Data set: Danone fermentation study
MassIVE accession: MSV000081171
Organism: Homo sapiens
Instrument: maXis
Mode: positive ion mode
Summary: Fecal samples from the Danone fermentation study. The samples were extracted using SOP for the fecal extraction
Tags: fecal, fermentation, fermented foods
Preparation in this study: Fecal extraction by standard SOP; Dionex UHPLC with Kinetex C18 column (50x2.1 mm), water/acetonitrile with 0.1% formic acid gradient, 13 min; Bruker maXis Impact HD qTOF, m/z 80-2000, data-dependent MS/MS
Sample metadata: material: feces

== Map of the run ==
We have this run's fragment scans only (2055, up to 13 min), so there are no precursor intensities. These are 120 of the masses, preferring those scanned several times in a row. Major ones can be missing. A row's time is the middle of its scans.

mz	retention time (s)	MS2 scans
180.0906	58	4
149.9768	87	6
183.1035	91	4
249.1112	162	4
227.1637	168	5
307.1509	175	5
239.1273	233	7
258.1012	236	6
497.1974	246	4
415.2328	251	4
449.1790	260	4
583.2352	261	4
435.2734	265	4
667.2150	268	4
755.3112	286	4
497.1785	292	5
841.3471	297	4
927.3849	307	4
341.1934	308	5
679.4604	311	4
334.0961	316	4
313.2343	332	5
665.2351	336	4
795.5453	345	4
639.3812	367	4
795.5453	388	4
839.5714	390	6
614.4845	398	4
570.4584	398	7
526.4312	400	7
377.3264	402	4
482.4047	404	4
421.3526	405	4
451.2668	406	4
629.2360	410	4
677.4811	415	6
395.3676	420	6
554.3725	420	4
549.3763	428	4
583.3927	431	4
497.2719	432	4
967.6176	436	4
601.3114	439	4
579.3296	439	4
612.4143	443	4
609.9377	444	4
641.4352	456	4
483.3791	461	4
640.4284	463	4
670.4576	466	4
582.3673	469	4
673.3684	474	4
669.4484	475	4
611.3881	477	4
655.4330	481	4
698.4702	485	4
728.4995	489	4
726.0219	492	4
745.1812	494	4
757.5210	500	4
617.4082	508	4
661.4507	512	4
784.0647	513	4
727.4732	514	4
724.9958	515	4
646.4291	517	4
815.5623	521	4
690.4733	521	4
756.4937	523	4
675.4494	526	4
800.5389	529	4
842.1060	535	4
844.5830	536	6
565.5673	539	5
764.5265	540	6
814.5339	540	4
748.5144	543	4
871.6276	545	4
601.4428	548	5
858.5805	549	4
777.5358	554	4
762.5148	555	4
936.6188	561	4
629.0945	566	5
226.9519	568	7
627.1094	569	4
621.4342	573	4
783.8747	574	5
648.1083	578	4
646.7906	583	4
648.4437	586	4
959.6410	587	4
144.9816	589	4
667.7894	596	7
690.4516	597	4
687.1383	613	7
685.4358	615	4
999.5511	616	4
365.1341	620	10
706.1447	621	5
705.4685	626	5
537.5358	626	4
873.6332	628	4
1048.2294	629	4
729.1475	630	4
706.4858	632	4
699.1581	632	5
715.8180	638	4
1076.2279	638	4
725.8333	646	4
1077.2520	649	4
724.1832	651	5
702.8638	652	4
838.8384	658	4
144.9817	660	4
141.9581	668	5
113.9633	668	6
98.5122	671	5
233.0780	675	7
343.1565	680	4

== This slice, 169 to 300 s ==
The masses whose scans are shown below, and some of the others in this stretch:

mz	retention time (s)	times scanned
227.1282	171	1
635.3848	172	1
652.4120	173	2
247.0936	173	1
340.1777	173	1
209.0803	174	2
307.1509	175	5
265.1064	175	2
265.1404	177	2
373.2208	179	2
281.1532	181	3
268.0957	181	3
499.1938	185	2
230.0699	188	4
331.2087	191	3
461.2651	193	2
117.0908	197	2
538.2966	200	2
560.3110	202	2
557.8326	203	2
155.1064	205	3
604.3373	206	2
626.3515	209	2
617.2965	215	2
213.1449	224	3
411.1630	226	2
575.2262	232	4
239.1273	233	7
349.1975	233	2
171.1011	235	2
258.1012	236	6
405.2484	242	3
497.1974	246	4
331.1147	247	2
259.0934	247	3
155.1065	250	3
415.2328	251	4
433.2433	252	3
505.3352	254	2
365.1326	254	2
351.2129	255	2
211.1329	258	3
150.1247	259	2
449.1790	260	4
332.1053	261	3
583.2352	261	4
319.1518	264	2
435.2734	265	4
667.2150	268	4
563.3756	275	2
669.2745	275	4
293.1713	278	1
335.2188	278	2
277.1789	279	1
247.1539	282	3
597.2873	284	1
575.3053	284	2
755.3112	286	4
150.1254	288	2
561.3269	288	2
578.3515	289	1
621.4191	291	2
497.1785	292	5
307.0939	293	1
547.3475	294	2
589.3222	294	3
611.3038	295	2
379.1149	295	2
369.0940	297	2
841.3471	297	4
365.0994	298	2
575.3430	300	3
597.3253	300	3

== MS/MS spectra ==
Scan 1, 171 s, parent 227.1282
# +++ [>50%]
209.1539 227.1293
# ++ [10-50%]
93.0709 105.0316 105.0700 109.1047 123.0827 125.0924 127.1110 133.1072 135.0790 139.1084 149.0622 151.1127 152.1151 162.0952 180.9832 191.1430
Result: Fragments with one fitting formula: 105.0700 C8H9+.

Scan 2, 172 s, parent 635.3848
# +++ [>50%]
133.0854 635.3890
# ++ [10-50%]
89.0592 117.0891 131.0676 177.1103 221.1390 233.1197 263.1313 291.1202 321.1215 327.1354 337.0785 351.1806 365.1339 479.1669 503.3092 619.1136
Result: Fragments with one fitting formula: 89.0592 C4H9O2+.

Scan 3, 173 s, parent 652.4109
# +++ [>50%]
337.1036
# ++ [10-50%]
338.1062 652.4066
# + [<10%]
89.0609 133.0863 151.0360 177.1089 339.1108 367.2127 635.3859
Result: Best ion formula, uncertain: C28H62NO15+. A better scan would help confirm this.

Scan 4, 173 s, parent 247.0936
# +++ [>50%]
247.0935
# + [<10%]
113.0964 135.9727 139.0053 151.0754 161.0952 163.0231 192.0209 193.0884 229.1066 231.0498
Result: Best ion formula, uncertain: C12H16NaO4+.

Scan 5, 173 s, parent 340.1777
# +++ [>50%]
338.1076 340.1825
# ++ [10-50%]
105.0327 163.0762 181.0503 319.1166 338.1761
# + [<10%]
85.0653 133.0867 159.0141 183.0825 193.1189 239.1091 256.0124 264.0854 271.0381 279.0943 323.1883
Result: Fragments with one fitting formula: 85.0653 C5H9O+.

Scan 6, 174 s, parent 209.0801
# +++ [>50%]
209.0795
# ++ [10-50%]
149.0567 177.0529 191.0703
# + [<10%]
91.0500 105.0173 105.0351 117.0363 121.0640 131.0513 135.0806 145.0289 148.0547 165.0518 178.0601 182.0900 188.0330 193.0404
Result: Composition C11H13O4+; not identified further.

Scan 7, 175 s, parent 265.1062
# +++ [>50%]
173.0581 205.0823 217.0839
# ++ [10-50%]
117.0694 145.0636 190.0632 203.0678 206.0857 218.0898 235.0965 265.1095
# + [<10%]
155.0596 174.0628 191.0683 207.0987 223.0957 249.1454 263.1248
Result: Composition C14H17O5+; not identified further. A better scan would help confirm this.

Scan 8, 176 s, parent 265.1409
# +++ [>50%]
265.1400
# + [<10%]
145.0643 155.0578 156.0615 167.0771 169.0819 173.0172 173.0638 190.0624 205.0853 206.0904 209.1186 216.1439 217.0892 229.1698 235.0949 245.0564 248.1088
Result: Best ion formula, uncertain: C13H22NaO4+. A better scan would help confirm this.

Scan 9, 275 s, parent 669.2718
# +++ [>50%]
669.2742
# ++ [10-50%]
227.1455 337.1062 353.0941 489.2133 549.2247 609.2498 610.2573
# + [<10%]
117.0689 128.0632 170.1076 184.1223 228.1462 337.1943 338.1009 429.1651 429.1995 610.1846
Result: Best ion formula, uncertain: C30H46NaO15+. A better scan would help confirm this.

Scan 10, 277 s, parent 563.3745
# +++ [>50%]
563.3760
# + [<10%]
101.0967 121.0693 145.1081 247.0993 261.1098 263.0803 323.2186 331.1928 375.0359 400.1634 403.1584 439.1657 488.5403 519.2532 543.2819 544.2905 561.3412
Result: Composition C27H56NaO10+; not identified further. This ion alone may not settle the call.

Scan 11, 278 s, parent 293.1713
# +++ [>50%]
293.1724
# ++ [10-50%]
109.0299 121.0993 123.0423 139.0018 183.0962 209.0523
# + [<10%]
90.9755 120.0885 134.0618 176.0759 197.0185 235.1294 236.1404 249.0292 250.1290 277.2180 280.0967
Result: Best ion formula, uncertain: C15H26NaO4+. A better scan would help confirm this.

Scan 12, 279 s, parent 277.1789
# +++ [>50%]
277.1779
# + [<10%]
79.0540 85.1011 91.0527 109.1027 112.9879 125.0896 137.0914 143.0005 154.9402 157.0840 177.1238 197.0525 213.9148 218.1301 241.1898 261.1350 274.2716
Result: Best ion formula, uncertain: C17H25O3+. A better scan would help confirm this.

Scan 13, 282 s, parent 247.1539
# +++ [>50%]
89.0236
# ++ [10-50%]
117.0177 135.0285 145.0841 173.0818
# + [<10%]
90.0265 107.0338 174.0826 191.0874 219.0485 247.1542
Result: Likely formula C12H22O5 ([M+H]+, ion C12H23O5+). A better scan would help confirm this.
Candidates for C12H22O5 [M+H]+, with the chance of each: dibutyl (s)-malate, CCCCOC(=O)CC(O)C(=O)OCCCC: 0.17 | butyl 2-(2-butoxy-2-oxoethoxy)acetate, CCCCOC(=O)COCC(=O)OCCCC: 0.05 | something else: 0.78
Peak assignments: 247.1542: precursor | 135.0285: C4H7O5+ | 117.0177: C4H5O4+ | 107.0338: C3H7O4+ | 89.0236: C3H5O3+

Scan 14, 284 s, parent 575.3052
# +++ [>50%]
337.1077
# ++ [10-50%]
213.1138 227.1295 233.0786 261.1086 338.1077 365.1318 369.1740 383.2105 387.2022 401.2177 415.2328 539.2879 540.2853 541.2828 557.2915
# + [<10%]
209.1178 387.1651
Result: Best ion formula, uncertain: C28H47O12+. A better scan would help confirm this.

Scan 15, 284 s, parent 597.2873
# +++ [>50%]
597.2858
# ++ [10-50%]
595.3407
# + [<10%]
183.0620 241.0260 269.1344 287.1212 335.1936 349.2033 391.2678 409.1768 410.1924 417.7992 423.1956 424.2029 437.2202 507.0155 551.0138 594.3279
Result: Best ion formula, uncertain: C28H46NaO12+. This ion alone may not settle the call.

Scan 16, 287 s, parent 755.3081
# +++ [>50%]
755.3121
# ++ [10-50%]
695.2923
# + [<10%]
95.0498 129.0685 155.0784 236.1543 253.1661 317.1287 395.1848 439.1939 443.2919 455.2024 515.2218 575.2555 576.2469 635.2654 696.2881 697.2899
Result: Best ion formula, uncertain: C34H52NaO17+. A better scan would help confirm this.
Peak assignments: 755.3121: precursor | 695.2923: C34H47O15+ | 575.2555: C23H43O16+ | 515.2218: C26H36NaO9+ | 455.2024: C24H32NaO7+ | 395.1848: C24H27O5+ | 95.0498: C6H7O+

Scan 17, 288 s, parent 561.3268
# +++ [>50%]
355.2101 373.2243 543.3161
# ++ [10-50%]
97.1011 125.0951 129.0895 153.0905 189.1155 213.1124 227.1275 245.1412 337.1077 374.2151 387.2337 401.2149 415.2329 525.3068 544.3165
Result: Best ion formula, uncertain: C28H49O11+.
Peak assignments: 543.3161: C28H47O10+ | 525.3068: C28H45O9+ | 415.2329: C21H35O8+ | 401.2149: C20H33O8+ | 355.2101: C19H31O6+ | 227.1275: C12H19O4+ | 213.1124: C11H17O4+ | 153.0905: C9H13O2+ | 125.0951: C8H13O+ | 97.1011: C7H13+

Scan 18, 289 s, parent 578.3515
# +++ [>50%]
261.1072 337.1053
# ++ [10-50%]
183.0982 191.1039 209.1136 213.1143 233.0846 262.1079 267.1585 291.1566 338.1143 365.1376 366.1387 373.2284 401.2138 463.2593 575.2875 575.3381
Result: Best ion formula, uncertain: C28H52NO11+. This ion alone may not settle the call. Some main peaks are unassigned, so the spectrum may be mixed.

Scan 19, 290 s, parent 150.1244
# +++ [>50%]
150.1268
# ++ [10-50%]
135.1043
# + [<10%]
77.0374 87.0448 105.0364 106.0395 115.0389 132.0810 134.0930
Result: Not annotated.

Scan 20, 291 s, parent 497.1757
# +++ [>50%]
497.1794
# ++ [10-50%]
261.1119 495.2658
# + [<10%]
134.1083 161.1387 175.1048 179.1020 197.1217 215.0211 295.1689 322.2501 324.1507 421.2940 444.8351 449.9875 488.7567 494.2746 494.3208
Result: Best ion formula, uncertain: C25H30NaO9+. A better scan would help confirm this.

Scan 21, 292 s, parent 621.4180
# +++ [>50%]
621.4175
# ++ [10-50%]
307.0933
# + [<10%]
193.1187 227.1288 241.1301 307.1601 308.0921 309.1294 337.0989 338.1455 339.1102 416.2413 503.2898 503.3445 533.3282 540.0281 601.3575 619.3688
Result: Best ion formula, uncertain: C30H62NaO11+. This ion alone may not settle the call.

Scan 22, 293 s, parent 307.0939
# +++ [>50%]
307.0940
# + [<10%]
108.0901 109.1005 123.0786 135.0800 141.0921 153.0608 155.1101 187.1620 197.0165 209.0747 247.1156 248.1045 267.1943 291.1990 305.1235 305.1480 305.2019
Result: Best ion formula, uncertain: C17H16NaO4+.

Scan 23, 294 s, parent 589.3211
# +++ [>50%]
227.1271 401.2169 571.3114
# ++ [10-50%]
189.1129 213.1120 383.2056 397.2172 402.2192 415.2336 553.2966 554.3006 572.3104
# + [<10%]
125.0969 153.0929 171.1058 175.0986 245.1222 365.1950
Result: Best ion formula, uncertain: C29H49O12+.
Peak assignments: 571.3114: C29H47O11+ | 415.2336: C21H35O8+ | 401.2169: C20H33O8+ | 383.2056: C20H31O7+ | 365.1950: C20H29O6+ | 227.1271: C12H19O4+ | 213.1120: C11H17O4+ | 189.1129: C9H17O4+ | 125.0969: C8H13O+

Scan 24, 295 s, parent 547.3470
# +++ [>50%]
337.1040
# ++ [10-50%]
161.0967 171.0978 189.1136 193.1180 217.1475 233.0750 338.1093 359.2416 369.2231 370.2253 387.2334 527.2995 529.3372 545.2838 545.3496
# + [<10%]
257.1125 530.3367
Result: Best ion formula, uncertain: C28H51O10+. A better scan would help confirm this. Some main peaks are unassigned, so the spectrum may be mixed.

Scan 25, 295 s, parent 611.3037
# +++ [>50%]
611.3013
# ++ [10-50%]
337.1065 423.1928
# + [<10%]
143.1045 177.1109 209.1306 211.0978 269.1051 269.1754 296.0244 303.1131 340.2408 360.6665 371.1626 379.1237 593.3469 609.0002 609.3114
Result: Composition C29H48NaO12+; not identified further. A better scan would help confirm this.

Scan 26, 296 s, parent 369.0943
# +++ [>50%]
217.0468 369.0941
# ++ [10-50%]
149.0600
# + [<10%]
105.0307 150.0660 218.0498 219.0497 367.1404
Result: Best ion formula, uncertain: C18H18NaO7+. A better scan would help confirm this.
Peak assignments: 369.0941: precursor | 217.0468: C10H10NaO4+ | 149.0600: C9H9O2+ | 105.0307: C5H6NaO+

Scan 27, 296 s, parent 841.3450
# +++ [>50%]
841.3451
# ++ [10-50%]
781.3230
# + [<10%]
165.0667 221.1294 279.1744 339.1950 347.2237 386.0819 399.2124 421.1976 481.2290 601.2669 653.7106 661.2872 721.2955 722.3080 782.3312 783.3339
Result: Best ion formula, uncertain: C38H58NaO19+. A better scan would help confirm this.
Peak assignments: 841.3451: precursor | 781.3230: C36H54NaO17+ | 722.3080: C34H51NaO15+• | 481.2290: C21H37O12+ | 421.1976: C24H30NaO5+ | 339.1950: C22H27O3+ | 279.1744: C20H23O+

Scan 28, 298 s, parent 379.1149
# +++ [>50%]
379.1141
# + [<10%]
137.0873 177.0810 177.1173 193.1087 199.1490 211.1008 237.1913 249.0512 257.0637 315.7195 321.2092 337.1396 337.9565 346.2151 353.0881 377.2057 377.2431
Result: Best ion formula, uncertain: C20H20NaO6+. A better scan would help confirm this.

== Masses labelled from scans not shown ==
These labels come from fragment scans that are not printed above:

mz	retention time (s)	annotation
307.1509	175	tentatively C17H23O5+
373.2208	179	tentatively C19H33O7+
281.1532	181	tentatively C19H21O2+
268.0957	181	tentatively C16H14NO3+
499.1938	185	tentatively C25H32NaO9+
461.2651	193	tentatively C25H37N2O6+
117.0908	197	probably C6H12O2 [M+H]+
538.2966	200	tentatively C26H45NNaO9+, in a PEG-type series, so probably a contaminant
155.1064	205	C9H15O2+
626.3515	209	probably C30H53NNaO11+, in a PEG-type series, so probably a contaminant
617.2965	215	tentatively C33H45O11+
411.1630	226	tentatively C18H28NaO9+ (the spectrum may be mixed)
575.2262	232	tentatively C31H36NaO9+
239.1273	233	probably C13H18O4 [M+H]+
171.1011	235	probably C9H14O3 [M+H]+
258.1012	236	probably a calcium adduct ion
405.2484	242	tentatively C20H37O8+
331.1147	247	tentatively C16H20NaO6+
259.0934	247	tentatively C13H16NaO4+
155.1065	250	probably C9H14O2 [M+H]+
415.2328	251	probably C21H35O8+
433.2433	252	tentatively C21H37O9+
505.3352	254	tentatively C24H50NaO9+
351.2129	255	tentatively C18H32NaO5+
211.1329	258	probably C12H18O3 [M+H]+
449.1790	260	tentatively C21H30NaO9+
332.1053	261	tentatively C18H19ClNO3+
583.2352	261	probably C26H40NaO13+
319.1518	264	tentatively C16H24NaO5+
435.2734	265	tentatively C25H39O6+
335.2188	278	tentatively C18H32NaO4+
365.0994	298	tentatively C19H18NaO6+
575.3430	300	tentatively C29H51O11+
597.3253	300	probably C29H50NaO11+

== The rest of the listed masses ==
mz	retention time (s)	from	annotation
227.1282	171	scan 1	unassigned
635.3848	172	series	probably an ethoxylated polymer, one of a series with steps of C2H4O
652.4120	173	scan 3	tentatively C28H62NO15+
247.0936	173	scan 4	tentatively C12H16NaO4+
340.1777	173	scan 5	unassigned
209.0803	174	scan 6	probably C11H13O4+
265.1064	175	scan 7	probably C14H17O5+
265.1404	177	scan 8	tentatively C13H22NaO4+
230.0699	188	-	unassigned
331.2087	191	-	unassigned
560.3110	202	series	probably an ethoxylated polymer, one of a series with steps of C2H4O
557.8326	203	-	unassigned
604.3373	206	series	probably an ethoxylated polymer, one of a series with steps of C2H4O
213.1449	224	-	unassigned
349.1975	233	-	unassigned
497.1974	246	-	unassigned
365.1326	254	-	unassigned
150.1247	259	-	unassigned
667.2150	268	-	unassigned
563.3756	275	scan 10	probably C27H56NaO10+
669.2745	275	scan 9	tentatively C30H46NaO15+
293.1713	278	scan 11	tentatively C15H26NaO4+
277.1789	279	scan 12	tentatively C17H25O3+
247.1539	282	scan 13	probably C12H22O5 [M+H]+
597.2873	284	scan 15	tentatively C28H46NaO12+
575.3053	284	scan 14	tentatively C28H47O12+
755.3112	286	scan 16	tentatively C34H52NaO17+
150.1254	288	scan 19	unassigned
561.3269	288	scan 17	tentatively C28H49O11+
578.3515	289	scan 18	tentatively C28H52NO11+ (the spectrum may be mixed)
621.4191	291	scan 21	tentatively C30H62NaO11+
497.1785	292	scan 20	tentatively C25H30NaO9+
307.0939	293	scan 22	tentatively C17H16NaO4+
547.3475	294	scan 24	tentatively C28H51O10+ (the spectrum may be mixed)
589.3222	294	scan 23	tentatively C29H49O12+
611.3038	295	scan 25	probably C29H48NaO12+
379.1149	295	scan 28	tentatively C20H20NaO6+
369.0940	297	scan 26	tentatively C18H18NaO7+
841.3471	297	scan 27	tentatively C38H58NaO19+